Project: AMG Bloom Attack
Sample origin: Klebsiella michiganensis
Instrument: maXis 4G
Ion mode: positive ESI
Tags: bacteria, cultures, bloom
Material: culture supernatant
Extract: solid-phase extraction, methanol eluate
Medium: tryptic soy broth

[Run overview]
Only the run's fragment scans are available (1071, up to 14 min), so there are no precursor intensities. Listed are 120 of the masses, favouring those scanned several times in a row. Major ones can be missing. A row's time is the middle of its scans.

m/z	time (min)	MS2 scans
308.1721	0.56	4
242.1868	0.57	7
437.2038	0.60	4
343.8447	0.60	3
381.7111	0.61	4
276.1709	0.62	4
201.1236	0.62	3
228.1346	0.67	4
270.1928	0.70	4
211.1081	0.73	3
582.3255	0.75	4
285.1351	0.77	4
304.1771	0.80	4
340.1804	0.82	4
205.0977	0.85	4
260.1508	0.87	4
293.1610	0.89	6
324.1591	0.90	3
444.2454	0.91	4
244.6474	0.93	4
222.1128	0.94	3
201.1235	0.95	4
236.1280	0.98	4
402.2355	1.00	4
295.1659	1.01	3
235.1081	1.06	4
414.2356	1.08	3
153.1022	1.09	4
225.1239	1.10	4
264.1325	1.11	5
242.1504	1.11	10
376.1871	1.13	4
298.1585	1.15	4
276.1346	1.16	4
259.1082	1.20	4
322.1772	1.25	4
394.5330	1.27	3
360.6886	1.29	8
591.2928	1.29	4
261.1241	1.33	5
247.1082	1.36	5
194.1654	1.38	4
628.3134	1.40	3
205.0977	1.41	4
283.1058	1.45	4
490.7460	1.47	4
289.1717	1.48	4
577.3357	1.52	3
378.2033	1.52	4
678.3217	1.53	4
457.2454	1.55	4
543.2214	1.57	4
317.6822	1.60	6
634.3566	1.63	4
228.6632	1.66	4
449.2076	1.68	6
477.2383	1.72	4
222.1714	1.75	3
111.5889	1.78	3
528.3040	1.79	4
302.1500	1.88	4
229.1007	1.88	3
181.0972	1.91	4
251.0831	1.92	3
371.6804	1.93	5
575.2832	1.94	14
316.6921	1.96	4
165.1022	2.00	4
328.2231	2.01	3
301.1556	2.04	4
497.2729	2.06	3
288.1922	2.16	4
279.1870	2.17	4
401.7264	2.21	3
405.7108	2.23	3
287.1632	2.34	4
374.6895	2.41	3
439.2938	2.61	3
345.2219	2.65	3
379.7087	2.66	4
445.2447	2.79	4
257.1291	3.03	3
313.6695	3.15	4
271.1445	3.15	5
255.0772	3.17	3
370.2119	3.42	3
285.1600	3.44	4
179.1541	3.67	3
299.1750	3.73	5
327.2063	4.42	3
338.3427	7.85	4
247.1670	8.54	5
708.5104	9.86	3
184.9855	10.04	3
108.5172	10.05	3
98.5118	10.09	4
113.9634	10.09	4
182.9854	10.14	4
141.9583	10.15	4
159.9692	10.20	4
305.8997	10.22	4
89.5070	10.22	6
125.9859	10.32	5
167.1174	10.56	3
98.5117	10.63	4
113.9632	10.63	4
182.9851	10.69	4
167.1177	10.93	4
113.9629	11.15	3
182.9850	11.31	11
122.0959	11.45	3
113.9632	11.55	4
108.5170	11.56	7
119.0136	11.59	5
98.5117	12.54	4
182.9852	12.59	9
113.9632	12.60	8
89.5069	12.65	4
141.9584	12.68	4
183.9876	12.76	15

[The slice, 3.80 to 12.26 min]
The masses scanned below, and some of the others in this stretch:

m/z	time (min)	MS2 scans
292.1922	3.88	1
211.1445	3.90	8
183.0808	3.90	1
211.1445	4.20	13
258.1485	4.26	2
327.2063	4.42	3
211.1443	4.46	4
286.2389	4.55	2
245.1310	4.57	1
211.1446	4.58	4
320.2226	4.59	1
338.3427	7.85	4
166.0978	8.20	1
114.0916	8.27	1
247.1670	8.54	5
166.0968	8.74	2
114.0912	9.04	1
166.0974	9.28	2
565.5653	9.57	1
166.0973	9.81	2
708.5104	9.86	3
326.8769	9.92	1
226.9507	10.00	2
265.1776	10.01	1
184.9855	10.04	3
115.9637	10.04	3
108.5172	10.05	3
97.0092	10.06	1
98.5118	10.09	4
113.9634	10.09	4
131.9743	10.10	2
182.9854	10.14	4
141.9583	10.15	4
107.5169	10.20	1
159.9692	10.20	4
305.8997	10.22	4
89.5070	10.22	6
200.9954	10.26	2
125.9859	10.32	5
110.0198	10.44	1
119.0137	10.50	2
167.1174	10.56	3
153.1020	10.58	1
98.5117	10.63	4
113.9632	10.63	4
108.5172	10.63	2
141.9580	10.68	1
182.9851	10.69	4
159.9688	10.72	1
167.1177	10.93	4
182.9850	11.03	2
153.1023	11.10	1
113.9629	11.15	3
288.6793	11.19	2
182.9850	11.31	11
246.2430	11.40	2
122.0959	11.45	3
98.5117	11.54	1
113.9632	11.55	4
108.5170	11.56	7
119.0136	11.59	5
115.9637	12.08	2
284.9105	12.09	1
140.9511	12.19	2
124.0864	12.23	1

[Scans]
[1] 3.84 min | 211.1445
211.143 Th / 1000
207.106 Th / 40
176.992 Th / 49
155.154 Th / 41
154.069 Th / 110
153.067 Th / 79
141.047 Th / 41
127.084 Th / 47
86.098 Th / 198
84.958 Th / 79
[M+H]+ of C11H18N2O2; a weak lead is Cyclo(proline-leucine), CC(C)CC1NC(=O)C2CCCN2C1=O or something close to it.

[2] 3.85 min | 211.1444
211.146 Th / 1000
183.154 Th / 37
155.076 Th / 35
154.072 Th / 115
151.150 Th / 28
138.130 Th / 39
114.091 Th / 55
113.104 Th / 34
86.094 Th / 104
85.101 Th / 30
[M+H]+ of C11H18N2O2; a weak lead is Cyclo(proline-leucine), CC(C)CC1NC(=O)C2CCCN2C1=O or something close to it.

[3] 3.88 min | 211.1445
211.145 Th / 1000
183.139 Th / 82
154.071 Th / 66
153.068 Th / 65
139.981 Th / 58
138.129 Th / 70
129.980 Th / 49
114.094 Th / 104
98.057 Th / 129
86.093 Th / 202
The ion is C11H19N2O2+.

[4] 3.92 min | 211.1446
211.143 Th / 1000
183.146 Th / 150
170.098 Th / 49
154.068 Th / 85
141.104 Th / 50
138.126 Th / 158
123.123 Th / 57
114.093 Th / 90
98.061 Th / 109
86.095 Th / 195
[M+H]+ of C11H18N2O2; a weak lead is Cyclo(proline-leucine), CC(C)CC1NC(=O)C2CCCN2C1=O or something close to it.

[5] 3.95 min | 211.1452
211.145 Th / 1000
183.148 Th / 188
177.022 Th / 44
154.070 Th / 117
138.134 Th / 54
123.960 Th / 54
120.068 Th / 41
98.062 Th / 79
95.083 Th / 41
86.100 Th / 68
The ion is C11H19N2O2+. A better scan would help confirm this.

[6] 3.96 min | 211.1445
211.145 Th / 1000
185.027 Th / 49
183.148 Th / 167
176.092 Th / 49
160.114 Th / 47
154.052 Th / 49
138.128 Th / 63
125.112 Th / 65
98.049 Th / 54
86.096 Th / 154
[M+H]+ of C11H18N2O2; a weak lead is Cyclo(proline-leucine), CC(C)CC1NC(=O)C2CCCN2C1=O or something close to it.

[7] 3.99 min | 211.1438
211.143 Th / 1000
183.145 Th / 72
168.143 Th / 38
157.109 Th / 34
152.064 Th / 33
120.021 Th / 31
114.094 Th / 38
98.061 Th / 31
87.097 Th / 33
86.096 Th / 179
Ion formula probably C11H19N2O2+.

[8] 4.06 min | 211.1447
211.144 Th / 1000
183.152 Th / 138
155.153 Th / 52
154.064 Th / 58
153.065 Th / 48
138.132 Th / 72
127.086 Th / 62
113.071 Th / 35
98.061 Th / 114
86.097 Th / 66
Ion formula probably C11H19N2O2+.

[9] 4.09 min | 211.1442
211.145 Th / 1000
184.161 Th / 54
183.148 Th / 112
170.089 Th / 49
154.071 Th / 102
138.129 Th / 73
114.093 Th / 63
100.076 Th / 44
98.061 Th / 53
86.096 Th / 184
[M+H]+ of C11H18N2O2; probably Cyclo(proline-leucine), CC(C)CC1NC(=O)C2CCCN2C1=O or a near isomer. Estimated probability 0.82.
Assigned peaks: 86.096: C5H12N+ | 98.061: C5H8NO+ | 100.076: C5H10NO+ | 138.129: C9H16N+ | 183.148: C10H19N2O+ | 211.145: C11H19N2O2+ (precursor)
Structure candidates for C11H18N2O2 [M+H]+, most likely first: Cyclo(proline-leucine), CC(C)CC1NC(=O)C2CCCN2C1=O 0.44 | other 0.56

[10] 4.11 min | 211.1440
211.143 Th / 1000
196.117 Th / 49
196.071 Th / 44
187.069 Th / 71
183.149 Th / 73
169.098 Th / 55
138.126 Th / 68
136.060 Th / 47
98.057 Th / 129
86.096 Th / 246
Ion formula probably C11H19N2O2+.

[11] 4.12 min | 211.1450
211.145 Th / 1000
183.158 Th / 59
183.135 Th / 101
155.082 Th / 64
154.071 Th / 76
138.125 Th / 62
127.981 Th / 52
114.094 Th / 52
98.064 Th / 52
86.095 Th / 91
Ion formula probably C11H19N2O2+.

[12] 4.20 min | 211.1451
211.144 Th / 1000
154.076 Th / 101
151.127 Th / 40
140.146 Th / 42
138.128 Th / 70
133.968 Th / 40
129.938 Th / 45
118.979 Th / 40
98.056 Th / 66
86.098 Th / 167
[M+H]+ of C11H18N2O2; a weak lead is Cyclo(proline-leucine), CC(C)CC1NC(=O)C2CCCN2C1=O or something close to it.

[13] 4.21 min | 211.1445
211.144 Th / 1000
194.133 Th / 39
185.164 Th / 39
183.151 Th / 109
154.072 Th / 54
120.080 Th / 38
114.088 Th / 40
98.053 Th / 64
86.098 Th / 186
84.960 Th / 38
Ion formula probably C11H19N2O2+.

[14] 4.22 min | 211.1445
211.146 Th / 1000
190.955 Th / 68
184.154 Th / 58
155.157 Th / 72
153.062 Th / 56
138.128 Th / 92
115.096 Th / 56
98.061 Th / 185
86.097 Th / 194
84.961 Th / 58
[M+H]+ of C11H18N2O2; a weak lead is Cyclo(proline-leucine), CC(C)CC1NC(=O)C2CCCN2C1=O or something close to it.

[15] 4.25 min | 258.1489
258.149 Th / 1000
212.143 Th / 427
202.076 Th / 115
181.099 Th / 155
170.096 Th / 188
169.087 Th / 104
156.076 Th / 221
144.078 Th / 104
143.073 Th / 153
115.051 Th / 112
Likely formula C16H19NO2 ([M+H]+, ion C16H20NO2+).

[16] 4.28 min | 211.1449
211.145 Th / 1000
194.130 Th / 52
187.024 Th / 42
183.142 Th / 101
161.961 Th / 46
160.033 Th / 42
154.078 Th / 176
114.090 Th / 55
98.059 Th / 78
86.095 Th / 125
The ion is C11H19N2O2+. A better scan would help confirm this.

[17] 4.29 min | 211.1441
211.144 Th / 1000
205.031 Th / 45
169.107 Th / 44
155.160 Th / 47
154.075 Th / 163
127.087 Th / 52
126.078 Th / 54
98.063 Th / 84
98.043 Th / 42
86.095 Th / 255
[M+H]+ of C11H18N2O2; probably Cyclo(proline-leucine), CC(C)CC1NC(=O)C2CCCN2C1=O or a near isomer. Estimated probability 0.82. Class: Carboxylic acids and derivatives. A better scan would help confirm this.
Assigned peaks: 86.095: C5H12N+ | 127.087: C6H11N2O+ | 211.144: C11H19N2O2+ (precursor)
Structure candidates for C11H18N2O2 [M+H]+, most likely first: Cyclo(proline-leucine), CC(C)CC1NC(=O)C2CCCN2C1=O 0.35 | CCCCC1NC(=O)C2CCCN2C1=O 0.03 | other 0.62

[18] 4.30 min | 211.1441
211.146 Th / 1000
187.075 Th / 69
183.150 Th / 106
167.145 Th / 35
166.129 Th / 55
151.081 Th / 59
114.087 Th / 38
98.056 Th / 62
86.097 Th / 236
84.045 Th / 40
[M+H]+ of C11H18N2O2; a weak lead is Cyclo(proline-leucine), CC(C)CC1NC(=O)C2CCCN2C1=O or something close to it.

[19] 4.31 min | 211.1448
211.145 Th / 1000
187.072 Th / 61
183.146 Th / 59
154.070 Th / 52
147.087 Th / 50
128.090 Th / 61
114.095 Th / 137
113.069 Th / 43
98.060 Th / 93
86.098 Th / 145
Ion formula probably C11H19N2O2+.

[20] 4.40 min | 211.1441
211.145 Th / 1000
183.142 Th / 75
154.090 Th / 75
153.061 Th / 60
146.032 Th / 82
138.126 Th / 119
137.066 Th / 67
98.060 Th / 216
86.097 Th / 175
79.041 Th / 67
Likely formula C11H18N2O2 ([M+H]+, ion C11H19N2O2+).

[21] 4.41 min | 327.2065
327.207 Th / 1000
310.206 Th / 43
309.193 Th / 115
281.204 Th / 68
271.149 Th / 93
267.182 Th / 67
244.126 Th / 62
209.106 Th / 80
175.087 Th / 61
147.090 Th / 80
Ion formula probably C20H27N2O2+.

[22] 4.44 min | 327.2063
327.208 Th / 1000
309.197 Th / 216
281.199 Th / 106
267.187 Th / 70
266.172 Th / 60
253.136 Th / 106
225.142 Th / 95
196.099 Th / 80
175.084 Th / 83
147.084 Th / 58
Likely formula C20H26N2O2 ([M+H]+, ion C20H27N2O2+).

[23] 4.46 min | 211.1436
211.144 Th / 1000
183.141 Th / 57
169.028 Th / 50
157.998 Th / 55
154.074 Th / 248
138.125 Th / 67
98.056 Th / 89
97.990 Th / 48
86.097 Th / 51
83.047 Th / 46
[M+H]+ of C11H18N2O2; a weak lead is Cyclo(proline-leucine), CC(C)CC1NC(=O)C2CCCN2C1=O or something close to it.

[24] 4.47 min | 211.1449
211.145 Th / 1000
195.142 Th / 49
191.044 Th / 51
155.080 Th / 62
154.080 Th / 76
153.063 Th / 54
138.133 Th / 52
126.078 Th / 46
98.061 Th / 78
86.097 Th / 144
Likely formula C11H18N2O2 ([M+H]+, ion C11H19N2O2+).

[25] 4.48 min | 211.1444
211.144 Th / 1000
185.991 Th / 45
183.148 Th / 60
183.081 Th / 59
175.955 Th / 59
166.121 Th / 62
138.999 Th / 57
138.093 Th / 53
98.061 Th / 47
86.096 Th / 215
Likely formula C11H18N2O2 ([M+H]+, ion C11H19N2O2+).

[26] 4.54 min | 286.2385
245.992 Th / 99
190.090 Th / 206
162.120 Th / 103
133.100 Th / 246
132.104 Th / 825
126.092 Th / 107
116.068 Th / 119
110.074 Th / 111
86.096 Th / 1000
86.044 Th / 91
[M+H]+ of C16H31NO3; a weak lead is Leu-C10:0, CCCCCCCCCC(=O)NC(CC(C)C)C(=O)O or something close to it. Estimated probability 0.58.
Assigned peaks: 86.096: C5H12N+ | 126.092: C7H12NO+ | 133.100: C10H13+
Structure candidates for C16H31NO3 [M+H]+, most likely first: Leu-C10:0, CCCCCCCCCC(=O)NC(CC(C)C)C(=O)O 0.46 | other 0.54

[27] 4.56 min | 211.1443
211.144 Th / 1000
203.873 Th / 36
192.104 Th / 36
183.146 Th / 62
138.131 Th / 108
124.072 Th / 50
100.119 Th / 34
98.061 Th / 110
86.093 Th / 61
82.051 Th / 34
Ion formula probably C11H19N2O2+.

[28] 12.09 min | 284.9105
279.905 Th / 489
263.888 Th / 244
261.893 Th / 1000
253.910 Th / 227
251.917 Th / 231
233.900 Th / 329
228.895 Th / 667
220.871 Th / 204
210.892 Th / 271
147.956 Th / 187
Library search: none. No formula scored well.

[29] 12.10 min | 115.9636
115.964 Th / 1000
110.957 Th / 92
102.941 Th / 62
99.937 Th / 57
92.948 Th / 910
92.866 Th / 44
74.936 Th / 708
Likely inorganic or metal-containing ion. Estimated probability 0.80.

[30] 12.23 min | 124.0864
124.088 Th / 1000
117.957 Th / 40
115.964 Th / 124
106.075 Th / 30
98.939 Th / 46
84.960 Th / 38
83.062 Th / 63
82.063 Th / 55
Ion formula probably C6H10N3+. A better scan would help confirm this.

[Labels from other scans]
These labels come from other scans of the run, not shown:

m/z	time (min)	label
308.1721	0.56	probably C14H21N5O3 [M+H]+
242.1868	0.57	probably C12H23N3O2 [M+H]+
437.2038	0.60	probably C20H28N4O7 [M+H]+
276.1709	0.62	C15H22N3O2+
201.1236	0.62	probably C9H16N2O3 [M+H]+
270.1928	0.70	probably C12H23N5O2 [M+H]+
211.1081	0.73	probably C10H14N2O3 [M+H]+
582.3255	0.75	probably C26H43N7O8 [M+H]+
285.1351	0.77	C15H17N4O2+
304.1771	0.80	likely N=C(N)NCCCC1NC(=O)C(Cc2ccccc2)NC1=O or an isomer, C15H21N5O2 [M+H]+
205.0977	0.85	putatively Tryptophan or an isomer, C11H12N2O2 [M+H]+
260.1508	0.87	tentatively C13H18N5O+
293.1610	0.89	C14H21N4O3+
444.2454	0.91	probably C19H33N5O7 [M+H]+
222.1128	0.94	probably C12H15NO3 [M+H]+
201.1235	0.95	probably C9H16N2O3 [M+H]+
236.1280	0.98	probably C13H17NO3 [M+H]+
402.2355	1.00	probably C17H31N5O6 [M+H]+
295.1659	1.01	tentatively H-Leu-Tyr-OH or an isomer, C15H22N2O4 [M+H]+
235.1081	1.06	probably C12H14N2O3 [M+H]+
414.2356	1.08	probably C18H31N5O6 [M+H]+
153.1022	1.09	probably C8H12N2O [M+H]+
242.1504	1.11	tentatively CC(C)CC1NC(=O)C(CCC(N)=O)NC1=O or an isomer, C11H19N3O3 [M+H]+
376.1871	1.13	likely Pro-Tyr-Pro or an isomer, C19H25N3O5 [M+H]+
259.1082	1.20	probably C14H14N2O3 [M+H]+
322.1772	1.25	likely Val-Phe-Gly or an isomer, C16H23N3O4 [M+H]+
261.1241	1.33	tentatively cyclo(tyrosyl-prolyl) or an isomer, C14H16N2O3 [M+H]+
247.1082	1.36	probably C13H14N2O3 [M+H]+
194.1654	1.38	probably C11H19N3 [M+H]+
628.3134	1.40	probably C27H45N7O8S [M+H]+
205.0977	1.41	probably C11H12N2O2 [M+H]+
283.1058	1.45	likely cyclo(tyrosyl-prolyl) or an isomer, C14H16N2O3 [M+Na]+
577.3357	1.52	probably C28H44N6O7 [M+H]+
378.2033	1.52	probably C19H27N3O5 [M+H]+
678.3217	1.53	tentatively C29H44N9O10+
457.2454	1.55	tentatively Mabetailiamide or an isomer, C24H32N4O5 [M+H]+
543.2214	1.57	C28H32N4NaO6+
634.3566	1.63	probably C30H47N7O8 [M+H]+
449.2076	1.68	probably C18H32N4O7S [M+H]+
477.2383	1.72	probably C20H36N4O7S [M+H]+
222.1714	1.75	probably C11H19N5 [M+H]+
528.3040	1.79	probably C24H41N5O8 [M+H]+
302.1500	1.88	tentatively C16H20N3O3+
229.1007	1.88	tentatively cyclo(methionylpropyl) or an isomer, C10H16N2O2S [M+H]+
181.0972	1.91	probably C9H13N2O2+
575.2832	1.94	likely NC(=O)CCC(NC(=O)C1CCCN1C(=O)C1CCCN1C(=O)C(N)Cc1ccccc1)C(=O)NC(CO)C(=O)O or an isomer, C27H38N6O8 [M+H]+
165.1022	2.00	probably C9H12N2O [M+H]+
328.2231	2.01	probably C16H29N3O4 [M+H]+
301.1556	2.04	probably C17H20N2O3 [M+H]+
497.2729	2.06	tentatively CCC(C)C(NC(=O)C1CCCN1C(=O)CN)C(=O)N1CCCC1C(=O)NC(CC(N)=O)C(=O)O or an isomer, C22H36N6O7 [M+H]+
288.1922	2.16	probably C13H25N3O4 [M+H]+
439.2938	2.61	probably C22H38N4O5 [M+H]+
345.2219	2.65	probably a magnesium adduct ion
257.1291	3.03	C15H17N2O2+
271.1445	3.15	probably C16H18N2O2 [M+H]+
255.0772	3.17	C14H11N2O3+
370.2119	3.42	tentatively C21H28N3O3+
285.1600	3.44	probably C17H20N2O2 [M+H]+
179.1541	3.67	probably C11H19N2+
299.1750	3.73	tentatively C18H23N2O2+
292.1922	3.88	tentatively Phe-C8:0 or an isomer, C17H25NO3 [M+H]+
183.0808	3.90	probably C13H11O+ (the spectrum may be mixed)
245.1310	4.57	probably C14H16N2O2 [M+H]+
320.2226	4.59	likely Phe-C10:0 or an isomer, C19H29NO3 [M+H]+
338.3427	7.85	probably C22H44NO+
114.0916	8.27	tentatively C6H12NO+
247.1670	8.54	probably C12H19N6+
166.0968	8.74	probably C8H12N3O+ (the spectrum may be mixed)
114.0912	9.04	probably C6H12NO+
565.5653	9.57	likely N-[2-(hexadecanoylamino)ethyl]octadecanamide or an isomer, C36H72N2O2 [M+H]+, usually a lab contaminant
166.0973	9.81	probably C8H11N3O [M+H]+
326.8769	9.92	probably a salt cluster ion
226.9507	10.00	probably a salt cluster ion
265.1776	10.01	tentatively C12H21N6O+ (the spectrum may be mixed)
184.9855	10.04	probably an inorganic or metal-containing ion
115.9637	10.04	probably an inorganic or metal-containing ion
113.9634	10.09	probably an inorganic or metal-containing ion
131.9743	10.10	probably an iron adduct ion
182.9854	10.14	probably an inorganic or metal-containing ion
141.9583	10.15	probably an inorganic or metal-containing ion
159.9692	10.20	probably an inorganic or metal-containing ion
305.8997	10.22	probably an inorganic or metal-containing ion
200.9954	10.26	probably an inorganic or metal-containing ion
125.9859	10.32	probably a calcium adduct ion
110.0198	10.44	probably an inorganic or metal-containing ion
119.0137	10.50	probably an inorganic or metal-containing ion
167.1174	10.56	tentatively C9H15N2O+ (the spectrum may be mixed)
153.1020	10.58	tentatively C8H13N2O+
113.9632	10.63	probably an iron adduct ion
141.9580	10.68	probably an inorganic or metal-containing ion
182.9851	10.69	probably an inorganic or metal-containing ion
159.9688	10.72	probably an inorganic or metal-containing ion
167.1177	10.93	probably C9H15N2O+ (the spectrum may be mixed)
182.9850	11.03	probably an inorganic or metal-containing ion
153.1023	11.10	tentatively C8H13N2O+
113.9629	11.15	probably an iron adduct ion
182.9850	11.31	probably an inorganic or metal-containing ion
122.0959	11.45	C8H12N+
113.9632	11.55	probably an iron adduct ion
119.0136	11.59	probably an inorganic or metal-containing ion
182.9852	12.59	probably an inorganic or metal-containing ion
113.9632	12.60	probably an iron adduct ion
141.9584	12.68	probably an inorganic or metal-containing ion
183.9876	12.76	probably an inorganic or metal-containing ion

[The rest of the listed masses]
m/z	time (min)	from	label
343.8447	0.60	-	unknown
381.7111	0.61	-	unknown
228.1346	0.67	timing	probably [M+NH4]+ of the molecule that gives 211.1081 (C10H14N2O3)
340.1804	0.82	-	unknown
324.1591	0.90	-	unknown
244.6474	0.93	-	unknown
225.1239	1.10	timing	probably [M+H-NH3]+ of the molecule that gives 242.1504 (tentatively CC(C)CC1NC(=O)C(CCC(N)=O)NC1=O or an isomer)
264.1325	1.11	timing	probably [M+Na]+ of the molecule that gives 242.1504 (tentatively CC(C)CC1NC(=O)C(CCC(N)=O)NC1=O or an isomer)
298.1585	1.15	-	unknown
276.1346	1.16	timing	probably [M+NH4]+ of the molecule that gives 259.1082 (C14H14N2O3)
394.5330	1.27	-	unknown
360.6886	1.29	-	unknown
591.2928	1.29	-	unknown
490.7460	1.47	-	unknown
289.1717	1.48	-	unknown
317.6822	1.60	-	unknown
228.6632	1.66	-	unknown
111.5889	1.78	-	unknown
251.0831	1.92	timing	probably [M+Na]+ of the molecule that gives 229.1007 (tentatively cyclo(methionylpropyl) or an isomer)
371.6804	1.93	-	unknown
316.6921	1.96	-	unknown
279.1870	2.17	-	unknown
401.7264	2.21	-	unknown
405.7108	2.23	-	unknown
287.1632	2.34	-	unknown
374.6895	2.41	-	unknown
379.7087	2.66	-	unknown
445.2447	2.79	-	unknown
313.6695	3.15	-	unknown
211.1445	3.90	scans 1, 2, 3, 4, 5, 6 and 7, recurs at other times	tentatively Cyclo(proline-leucine) or an isomer, C11H18N2O2 [M+H]+ (perhaps background, or a peak's tail)
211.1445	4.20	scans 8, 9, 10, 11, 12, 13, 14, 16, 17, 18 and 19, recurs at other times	likely Cyclo(proline-leucine) or an isomer, C11H18N2O2 [M+H]+ (perhaps background, or a peak's tail)
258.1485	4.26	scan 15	probably C16H19NO2 [M+H]+
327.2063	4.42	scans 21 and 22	probably C20H26N2O2 [M+H]+
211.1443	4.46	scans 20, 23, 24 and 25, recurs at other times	tentatively Cyclo(proline-leucine) or an isomer, C11H18N2O2 [M+H]+ (perhaps background, or a peak's tail)
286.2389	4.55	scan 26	tentatively Leu-C10:0 or an isomer, C16H31NO3 [M+H]+
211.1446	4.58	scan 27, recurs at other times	tentatively C11H19N2O2+ (perhaps background, or a peak's tail)
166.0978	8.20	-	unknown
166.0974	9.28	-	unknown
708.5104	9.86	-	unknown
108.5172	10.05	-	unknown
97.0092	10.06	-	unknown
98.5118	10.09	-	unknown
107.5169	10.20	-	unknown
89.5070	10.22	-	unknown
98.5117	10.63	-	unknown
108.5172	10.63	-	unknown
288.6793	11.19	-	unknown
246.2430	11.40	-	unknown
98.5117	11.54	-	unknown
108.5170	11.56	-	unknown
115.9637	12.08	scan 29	probably an inorganic or metal-containing ion
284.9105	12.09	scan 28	unknown
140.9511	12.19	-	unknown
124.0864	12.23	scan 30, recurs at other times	tentatively C6H10N3+ (perhaps background, or a peak's tail)
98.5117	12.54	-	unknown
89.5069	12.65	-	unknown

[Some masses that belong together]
- At 0.73 min, 2 masses probably come from one molecule, C10H14N2O3: 211.1081 [M+H]+ and 228.1346 [M+NH4]+.
- At 1.11 min, 3 masses probably come from one molecule, tentatively CC(C)CC1NC(=O)C(CCC(N)=O)NC1=O or an isomer (C11H19N3O3): 242.1504 [M+H]+, 264.1325 [M+Na]+ and 225.1239 [M+H-NH3]+.
- At 1.20 min, 2 masses probably come from one molecule, C14H14N2O3: 259.1082 [M+H]+ and 276.1346 [M+NH4]+.
- At 1.88 min, 2 masses probably come from one molecule, tentatively cyclo(methionylpropyl) or an isomer (C10H16N2O2S): 229.1007 [M+H]+ and 251.0831 [M+Na]+.